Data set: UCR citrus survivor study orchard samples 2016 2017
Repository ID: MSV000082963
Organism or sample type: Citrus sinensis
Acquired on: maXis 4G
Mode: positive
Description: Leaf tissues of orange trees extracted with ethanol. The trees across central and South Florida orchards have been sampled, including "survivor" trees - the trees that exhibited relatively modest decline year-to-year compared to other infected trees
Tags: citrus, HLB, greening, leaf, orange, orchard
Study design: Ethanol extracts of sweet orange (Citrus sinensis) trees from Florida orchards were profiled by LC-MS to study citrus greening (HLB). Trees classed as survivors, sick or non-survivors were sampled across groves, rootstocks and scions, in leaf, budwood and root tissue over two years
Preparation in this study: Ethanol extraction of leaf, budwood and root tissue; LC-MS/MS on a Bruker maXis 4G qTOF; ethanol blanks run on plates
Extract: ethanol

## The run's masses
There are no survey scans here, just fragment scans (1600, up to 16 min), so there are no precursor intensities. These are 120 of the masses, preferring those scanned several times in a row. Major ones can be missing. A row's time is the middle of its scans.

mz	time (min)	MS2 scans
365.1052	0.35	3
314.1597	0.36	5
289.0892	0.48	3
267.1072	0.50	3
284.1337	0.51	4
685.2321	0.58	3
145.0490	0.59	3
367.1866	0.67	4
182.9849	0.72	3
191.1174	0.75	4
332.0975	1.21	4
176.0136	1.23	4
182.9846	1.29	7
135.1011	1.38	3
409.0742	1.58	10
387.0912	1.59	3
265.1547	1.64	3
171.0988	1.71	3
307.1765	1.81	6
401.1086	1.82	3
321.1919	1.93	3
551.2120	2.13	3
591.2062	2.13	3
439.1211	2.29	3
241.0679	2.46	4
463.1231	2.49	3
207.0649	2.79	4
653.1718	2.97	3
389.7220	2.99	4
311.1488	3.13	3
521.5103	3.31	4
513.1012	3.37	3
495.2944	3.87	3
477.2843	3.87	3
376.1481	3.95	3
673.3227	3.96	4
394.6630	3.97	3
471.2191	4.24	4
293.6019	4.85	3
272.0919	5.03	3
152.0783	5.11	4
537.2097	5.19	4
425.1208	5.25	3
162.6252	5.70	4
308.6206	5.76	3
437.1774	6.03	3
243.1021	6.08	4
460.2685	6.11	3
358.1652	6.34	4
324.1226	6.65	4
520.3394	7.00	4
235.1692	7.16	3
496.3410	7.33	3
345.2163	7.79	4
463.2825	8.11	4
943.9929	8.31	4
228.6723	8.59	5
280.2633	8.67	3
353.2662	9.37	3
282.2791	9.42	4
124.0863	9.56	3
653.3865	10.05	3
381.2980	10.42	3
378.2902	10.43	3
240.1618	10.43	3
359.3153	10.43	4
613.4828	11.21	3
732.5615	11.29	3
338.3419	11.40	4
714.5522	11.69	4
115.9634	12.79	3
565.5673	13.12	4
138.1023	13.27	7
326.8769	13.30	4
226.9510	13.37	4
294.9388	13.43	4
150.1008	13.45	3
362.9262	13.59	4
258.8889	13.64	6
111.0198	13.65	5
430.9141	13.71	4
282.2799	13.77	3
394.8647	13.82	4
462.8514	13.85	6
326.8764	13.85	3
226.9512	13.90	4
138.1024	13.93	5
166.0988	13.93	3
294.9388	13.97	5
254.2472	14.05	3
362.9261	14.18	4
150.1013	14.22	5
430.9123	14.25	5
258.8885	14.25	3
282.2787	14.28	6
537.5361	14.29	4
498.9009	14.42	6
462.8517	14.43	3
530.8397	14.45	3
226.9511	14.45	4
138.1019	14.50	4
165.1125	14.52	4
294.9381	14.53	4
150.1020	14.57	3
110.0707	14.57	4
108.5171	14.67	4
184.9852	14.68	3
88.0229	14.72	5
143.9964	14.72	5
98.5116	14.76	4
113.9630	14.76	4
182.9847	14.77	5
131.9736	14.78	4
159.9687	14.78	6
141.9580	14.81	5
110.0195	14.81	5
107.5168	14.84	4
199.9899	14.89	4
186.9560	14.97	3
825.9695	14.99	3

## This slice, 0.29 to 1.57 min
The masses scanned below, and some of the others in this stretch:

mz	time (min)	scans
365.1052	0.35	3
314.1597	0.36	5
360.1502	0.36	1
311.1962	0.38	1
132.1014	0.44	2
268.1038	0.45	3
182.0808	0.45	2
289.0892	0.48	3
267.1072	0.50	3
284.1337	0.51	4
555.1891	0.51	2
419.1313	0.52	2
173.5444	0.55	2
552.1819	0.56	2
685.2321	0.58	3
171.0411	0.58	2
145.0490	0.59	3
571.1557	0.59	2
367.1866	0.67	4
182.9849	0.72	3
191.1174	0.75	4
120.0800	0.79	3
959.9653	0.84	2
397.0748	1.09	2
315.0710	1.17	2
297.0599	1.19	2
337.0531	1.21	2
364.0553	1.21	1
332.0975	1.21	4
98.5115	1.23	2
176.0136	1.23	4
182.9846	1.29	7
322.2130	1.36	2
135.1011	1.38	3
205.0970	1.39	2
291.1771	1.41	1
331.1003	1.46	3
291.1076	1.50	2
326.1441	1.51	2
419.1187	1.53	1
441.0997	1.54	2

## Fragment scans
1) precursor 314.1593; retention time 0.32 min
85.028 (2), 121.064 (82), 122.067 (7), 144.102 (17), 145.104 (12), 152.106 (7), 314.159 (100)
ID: Likely formula C15H23NO6 ([M+H]+, ion C15H24NO6+). Estimated probability 0.95.
Structure candidates for C15H23NO6 [M+H]+, most likely first: CNCCc1ccc(OC2OC(CO)C(O)C(O)C2O)cc1 (in silico) 0.19; other 0.81
Peak assignments: 121.064: C8H9O+; 144.102: C7H14NO2+; 152.106: C9H14NO+; 314.159: C15H24NO6+ (precursor)

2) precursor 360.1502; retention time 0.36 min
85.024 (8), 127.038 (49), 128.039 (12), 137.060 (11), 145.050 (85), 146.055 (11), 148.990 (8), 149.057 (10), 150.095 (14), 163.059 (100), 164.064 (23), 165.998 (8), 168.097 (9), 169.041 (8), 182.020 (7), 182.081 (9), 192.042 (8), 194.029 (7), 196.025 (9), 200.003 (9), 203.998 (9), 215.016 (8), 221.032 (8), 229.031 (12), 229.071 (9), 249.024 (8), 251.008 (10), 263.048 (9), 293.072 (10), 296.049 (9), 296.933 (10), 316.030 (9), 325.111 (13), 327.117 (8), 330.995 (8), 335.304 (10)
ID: The ion is C12H26NO11+. Estimated probability 0.99.
Peak assignments: 127.038: C6H7O3+; 137.060: C8H9O2+; 145.050: C6H9O4+; 163.059: C6H11O5+; 165.998: C3H4NO7+; 182.081: C9H12NO3+; 194.029: C5H8NO7+; 196.025: C8H6NO5+; 200.003: C3H6NO9+; 229.071: C10H13O6+; 325.111: C12H21O10+

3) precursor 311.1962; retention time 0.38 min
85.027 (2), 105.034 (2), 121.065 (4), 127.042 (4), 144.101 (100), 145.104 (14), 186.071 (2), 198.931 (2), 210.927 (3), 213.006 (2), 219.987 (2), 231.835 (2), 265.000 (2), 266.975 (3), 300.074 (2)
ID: Ion formula probably C16H27N2O4+. The call may need more than this one scan. Estimated probability 0.73.
Peak assignments: 121.065: C8H9O+; 144.101: C7H14NO2+

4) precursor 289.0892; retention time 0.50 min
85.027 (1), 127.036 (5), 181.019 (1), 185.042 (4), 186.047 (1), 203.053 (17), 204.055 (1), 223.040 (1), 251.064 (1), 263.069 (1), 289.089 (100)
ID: Likely formula C10H18O8 ([M+Na]+, ion C10H18NaO8+). Estimated probability 0.99. Likely class: Organooxygen compounds.
Structure candidates for C10H18O8 [M+Na]+, most likely first: CC(C)(OC1OC(CO)C(O)C(O)C1O)C(=O)O 0.46; CC(C)(O)C(=O)OC1OC(CO)C(O)C(O)C1O (in silico) 0.04; other 0.50
Peak assignments: 127.036: C4H8NaO3+; 185.042: C6H10NaO5+; 203.053: C6H12NaO6+; 289.089: C10H18NaO8+ (precursor)

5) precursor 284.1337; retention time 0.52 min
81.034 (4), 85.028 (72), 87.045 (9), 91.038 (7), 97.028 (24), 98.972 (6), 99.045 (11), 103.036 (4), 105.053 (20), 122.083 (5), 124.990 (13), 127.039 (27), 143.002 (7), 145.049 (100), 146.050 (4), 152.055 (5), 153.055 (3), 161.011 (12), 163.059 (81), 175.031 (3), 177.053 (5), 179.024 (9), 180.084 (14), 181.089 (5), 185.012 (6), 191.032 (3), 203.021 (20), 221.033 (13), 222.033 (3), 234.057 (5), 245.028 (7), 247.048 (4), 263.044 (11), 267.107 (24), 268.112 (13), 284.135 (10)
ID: Appears at about the same time as scan 4, and together they fit one molecule, C10H18O8, as [M+Na]+ there and [M+NH4]+ here. The ion is then C10H22NO8+.
Peak assignments: 85.028: C4H5O2+; 87.045: C4H7O2+; 91.038: C3H7O3+; 97.028: C5H5O2+; 99.045: C5H7O2+; 105.053: C4H9O3+; 127.039: C6H7O3+; 145.049: C6H9O4+; 152.055: C4H10NO5+; 163.059: C6H11O5+; 267.107: C10H19O8+; 284.135: C10H22NO8+ (precursor)

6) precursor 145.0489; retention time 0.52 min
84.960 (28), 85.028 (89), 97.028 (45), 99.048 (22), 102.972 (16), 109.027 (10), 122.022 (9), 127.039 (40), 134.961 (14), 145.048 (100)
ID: The ion is C6H9O4+. Estimated probability 1.00.
Peak assignments: 85.028: C4H5O2+; 97.028: C5H5O2+; 109.027: C6H5O2+; 127.039: C6H7O3+; 145.048: C6H9O4+ (precursor)

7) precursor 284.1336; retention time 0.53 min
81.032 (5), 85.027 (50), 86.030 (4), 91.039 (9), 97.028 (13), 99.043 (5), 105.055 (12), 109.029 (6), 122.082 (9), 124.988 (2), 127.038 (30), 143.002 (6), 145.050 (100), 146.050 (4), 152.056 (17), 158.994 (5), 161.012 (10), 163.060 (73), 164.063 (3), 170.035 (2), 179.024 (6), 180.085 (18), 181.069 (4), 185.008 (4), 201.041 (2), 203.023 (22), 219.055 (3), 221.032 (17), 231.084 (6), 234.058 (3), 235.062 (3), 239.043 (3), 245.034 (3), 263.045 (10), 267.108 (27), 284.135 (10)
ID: Appears at about the same time as scan 4, and together they fit one molecule, C10H18O8, as [M+Na]+ there and [M+NH4]+ here. The ion is then C10H22NO8+.
Peak assignments: 81.032: C5H5O+; 85.027: C4H5O2+; 91.039: C3H7O3+; 97.028: C5H5O2+; 99.043: C5H7O2+; 105.055: C4H9O3+; 109.029: C6H5O2+; 127.038: C6H7O3+; 145.050: C6H9O4+; 152.056: C4H10NO5+; 163.060: C6H11O5+; 180.085: C6H14NO5+; 231.084: C10H15O6+; 267.108: C10H19O8+; 284.135: C10H22NO8+ (precursor)

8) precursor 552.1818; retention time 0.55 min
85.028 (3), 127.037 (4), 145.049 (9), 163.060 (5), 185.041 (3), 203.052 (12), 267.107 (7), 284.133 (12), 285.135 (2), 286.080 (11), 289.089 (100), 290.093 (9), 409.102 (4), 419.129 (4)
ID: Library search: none. Ranked ion formulas (unconfirmed): C24H30N3O12+ 0.10.

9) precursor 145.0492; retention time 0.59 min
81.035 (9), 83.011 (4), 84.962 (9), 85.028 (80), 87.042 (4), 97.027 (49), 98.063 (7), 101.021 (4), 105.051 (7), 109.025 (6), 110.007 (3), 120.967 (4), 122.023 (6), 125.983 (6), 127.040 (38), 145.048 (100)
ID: The ion is C6H9O4+. Estimated probability 1.00.
Peak assignments: 81.035: C5H5O+; 83.011: C4H3O2+; 85.028: C4H5O2+; 97.027: C5H5O2+; 127.040: C6H7O3+; 145.048: C6H9O4+ (precursor)

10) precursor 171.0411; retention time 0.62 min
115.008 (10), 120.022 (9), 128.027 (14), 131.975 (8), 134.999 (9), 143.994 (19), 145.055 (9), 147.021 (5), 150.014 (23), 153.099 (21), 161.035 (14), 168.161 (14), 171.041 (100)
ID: Ion formula probably C9H8NaO2+. This ion alone may not settle the call.

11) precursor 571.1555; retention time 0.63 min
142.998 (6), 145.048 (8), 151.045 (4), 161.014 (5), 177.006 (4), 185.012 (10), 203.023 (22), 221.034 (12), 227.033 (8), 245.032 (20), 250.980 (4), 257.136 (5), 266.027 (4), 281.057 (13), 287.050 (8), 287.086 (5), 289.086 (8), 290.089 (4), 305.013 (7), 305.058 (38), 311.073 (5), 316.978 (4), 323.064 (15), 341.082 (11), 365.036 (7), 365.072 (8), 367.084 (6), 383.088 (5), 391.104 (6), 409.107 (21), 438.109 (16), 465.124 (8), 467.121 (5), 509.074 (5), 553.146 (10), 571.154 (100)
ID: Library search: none. Ranked ion formulas (unconfirmed): C27H27N2O12+ 0.31. Neutral losses: H2O to 553.146. Low-mass fragments fit 142.998 C5H3O5+.

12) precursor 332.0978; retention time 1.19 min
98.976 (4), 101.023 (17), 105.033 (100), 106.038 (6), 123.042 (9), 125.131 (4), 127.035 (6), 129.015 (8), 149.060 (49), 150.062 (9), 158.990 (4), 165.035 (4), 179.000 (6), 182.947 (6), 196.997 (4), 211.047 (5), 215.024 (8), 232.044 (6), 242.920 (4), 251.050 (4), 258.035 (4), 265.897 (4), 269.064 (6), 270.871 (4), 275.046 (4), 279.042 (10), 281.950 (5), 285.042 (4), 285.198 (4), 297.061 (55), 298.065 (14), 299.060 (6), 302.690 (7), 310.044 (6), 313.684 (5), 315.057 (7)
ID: Likely formula C13H14O9 ([M+NH4]+, ion C13H18NO9+). Estimated probability 0.92.
Structure candidates for C13H14O9 [M+NH4]+, most likely first: 2-benzoyloxy-3,4,5-trihydroxyhexanedioic acid, O=C(OC(C(=O)O)C(O)C(O)C(O)C(=O)O)c1ccccc1 0.50; O=C(OC(C(O)C(=O)O)C(O)C(O)C(=O)O)c1ccccc1 (in silico) 0.04; other 0.46
Peak assignments: 101.023: C4H5O3+; 105.033: C7H5O+; 149.060: C9H9O2+; 232.044: C8H10NO7+; 269.064: C12H13O7+; 297.061: C13H13O8+

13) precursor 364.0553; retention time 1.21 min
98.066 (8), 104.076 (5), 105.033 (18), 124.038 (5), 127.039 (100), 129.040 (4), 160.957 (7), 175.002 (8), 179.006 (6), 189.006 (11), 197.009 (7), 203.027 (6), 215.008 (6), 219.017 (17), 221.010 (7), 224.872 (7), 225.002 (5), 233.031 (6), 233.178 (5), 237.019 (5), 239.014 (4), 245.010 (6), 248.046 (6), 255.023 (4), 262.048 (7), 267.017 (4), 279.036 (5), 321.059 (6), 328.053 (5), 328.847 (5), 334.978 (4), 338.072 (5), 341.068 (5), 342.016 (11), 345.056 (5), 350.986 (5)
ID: The ion is best explained as C16H12F2N3O3S+.
Peak assignments: 105.033: C7H5O+; 124.038: C6H6NO2+; 197.009: C6H7F2O3S+

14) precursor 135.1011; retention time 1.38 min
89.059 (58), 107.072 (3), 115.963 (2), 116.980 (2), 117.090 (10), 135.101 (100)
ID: Likely 2-(2-Ethoxyethoxy)ethanol, CCOCCOCCO (C6H14O3, [M+H]+). Estimated probability 0.80.
Structure candidates for C6H14O3 [M+H]+, most likely first: 2-(2-Ethoxyethoxy)ethanol, CCOCCOCCO 0.80; other 0.20
Peak assignments: 89.059: C4H9O2+; 117.090: C6H13O2+; 135.101: C6H15O3+ (precursor)

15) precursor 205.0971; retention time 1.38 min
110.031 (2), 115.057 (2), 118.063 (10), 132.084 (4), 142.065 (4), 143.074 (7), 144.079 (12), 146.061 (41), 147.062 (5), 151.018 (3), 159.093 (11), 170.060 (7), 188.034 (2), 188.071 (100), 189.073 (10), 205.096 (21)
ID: Neutral formula C11H12N2O2 ([M+H]+); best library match Tryptophan, SMILES c1cccc2[nH]cc(CC(N)C(=O)O)c12. The isomer O=C(O)CNCc1c[nH]c2ccccc12 fits about as well.
Peak assignments: 142.065: C10H8N+; 144.079: C10H10N+; 146.061: C9H8NO+; 170.060: C11H8NO+; 188.071: C11H10NO2+; 205.096: C11H13N2O2+ (precursor)

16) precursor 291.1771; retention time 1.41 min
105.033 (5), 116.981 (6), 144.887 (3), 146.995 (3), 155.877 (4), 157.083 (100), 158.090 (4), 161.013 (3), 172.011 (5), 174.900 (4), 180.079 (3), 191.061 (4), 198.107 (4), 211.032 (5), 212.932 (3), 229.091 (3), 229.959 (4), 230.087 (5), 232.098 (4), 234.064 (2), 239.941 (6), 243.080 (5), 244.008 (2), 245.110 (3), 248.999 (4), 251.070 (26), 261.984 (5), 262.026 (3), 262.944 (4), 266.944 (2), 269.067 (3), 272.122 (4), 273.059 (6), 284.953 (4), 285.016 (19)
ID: Appears at about the same time as scan 14, and together they fit one molecule, C6H14O3, as [M+H]+ there and [2M+Na]+ here. Likely 2-(2-Ethoxyethoxy)ethanol, CCOCCOCCO (C6H14O3, [2M+Na]+). Estimated probability 0.75. Likely class: Organooxygen compounds. This ion alone may not settle the call.
Peak assignments: 157.083: C6H14NaO3+

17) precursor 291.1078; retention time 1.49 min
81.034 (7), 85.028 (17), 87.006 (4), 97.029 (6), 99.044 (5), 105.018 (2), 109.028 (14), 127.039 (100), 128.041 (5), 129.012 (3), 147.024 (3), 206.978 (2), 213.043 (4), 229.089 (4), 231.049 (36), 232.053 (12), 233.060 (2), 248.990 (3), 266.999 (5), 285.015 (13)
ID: The ion is C12H19O8+. Estimated probability 1.00.
Structure candidates for C12H20O9 [M+H-H2O]+, most likely first: CC(C)OC1OC(COC(=O)CC(=O)O)C(O)C(O)C1O (in silico) 0.18; other 0.82
Peak assignments: 81.034: C5H5O+; 85.028: C4H5O2+; 97.029: C5H5O2+; 99.044: C5H7O2+; 109.028: C6H5O2+; 127.039: C6H7O3+; 231.049: C9H11O7+

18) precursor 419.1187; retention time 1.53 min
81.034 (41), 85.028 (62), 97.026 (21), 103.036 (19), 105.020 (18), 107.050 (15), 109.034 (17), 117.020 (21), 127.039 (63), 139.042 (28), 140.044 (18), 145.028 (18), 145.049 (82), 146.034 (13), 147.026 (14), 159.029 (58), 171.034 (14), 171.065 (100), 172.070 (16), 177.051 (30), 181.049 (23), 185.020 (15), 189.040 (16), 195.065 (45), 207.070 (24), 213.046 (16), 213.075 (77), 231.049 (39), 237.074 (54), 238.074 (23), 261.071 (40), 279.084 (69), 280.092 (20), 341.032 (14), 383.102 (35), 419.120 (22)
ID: Likely formula C17H22O12 ([M+H]+, ion C17H23O12+). Estimated probability 0.95.
Structure candidates for C17H22O12 [M+H]+, most likely first: COc1cc(OC2OC(COC(=O)CC(=O)O)C(O)C(O)C2O)cc(OC)c1O (in silico) 0.10; COc1cc(OC2OC(COC(=O)CC(=O)O)C(O)C(O)C2O)cc(O)c1OC (in silico) 0.03; other 0.87
Peak assignments: 81.034: C5H5O+; 85.028: C4H5O2+; 127.039: C6H7O3+; 145.028: C9H5O2+; 145.049: C6H9O4+; 159.029: C6H7O5+; 171.065: C8H11O4+; 181.049: C9H9O4+; 189.040: C7H9O6+; 195.065: C10H11O4+; 213.075: C10H13O5+; 231.049: C9H11O7+; 237.074: C12H13O5+; 279.084: C14H15O6+; 419.120: C17H23O12+ (precursor)

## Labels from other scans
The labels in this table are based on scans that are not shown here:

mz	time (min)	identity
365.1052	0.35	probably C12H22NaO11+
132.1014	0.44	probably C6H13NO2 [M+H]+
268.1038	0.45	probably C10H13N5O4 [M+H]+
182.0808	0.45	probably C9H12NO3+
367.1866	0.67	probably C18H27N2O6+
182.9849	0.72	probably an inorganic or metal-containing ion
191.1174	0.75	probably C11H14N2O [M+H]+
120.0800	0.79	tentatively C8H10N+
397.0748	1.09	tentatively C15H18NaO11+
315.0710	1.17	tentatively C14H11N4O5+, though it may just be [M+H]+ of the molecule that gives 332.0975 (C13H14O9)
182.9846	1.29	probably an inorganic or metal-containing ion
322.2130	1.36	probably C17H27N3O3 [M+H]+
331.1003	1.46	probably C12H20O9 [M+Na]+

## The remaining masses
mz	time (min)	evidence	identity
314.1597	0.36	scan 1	probably C15H23NO6 [M+H]+
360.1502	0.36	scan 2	C12H26NO11+
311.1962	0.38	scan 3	tentatively C16H27N2O4+
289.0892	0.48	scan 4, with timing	probably [M+Na]+ of the molecule that gives 284.1337 (C10H18O8)
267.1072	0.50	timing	probably [M+H]+ of the molecule that gives 284.1337 (C10H18O8)
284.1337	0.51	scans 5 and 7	probably C10H18O8 [M+NH4]+
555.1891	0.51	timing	probably [2M+Na]+ of the molecule that gives 284.1337 (C10H18O8)
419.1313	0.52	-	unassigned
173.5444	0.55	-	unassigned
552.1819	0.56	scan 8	unassigned
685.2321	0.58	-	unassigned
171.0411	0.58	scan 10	tentatively C9H8NaO2+
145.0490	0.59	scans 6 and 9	C6H9O4+
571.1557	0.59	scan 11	unassigned
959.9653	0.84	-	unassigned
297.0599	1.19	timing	probably [M+H-H2O]+ of the molecule that gives 332.0975 (C13H14O9)
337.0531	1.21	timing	probably [M+Na]+ of the molecule that gives 332.0975 (C13H14O9)
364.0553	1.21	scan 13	C16H12F2N3O3S+
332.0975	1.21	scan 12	probably C13H14O9 [M+NH4]+
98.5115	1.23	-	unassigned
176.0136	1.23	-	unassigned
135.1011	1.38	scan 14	likely 2-(2-Ethoxyethoxy)ethanol, C6H14O3 [M+H]+, usually a lab contaminant
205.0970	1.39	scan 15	putatively Tryptophan or an isomer, C11H12N2O2 [M+H]+
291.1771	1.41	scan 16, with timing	probably [2M+Na]+ of the molecule that gives 135.1011 (likely 2-(2-Ethoxyethoxy)ethanol), usually a lab contaminant
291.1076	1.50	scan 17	C12H19O8+
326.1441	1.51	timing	probably [M+NH4]+ of the molecule that gives 331.1003 (C12H20O9)
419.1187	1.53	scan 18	probably C17H22O12 [M+H]+
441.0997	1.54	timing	probably [M+Na]+ of the molecule that gives 419.1187 (C17H22O12)

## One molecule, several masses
- At 0.51 min, 4 masses probably come from one molecule, C10H18O8: 284.1337 [M+NH4]+, 267.1072 [M+H]+, 289.0892 [M+Na]+ and 555.1891 [2M+Na]+.
- At 1.21 min, 3 masses probably come from one molecule, C13H14O9: 332.0975 [M+NH4]+, 337.0531 [M+Na]+ and 297.0599 [M+H-H2O]+.
- At 1.38 min, 2 masses probably come from one molecule, likely 2-(2-Ethoxyethoxy)ethanol (C6H14O3), usually a lab contaminant: 135.1011 [M+H]+ and 291.1771 [2M+Na]+.
- At 1.46 min, 2 masses probably come from one molecule, C12H20O9: 331.1003 [M+Na]+ and 326.1441 [M+NH4]+.
- At 1.53 min, 2 masses probably come from one molecule, C17H22O12: 419.1187 [M+H]+ and 441.0997 [M+Na]+.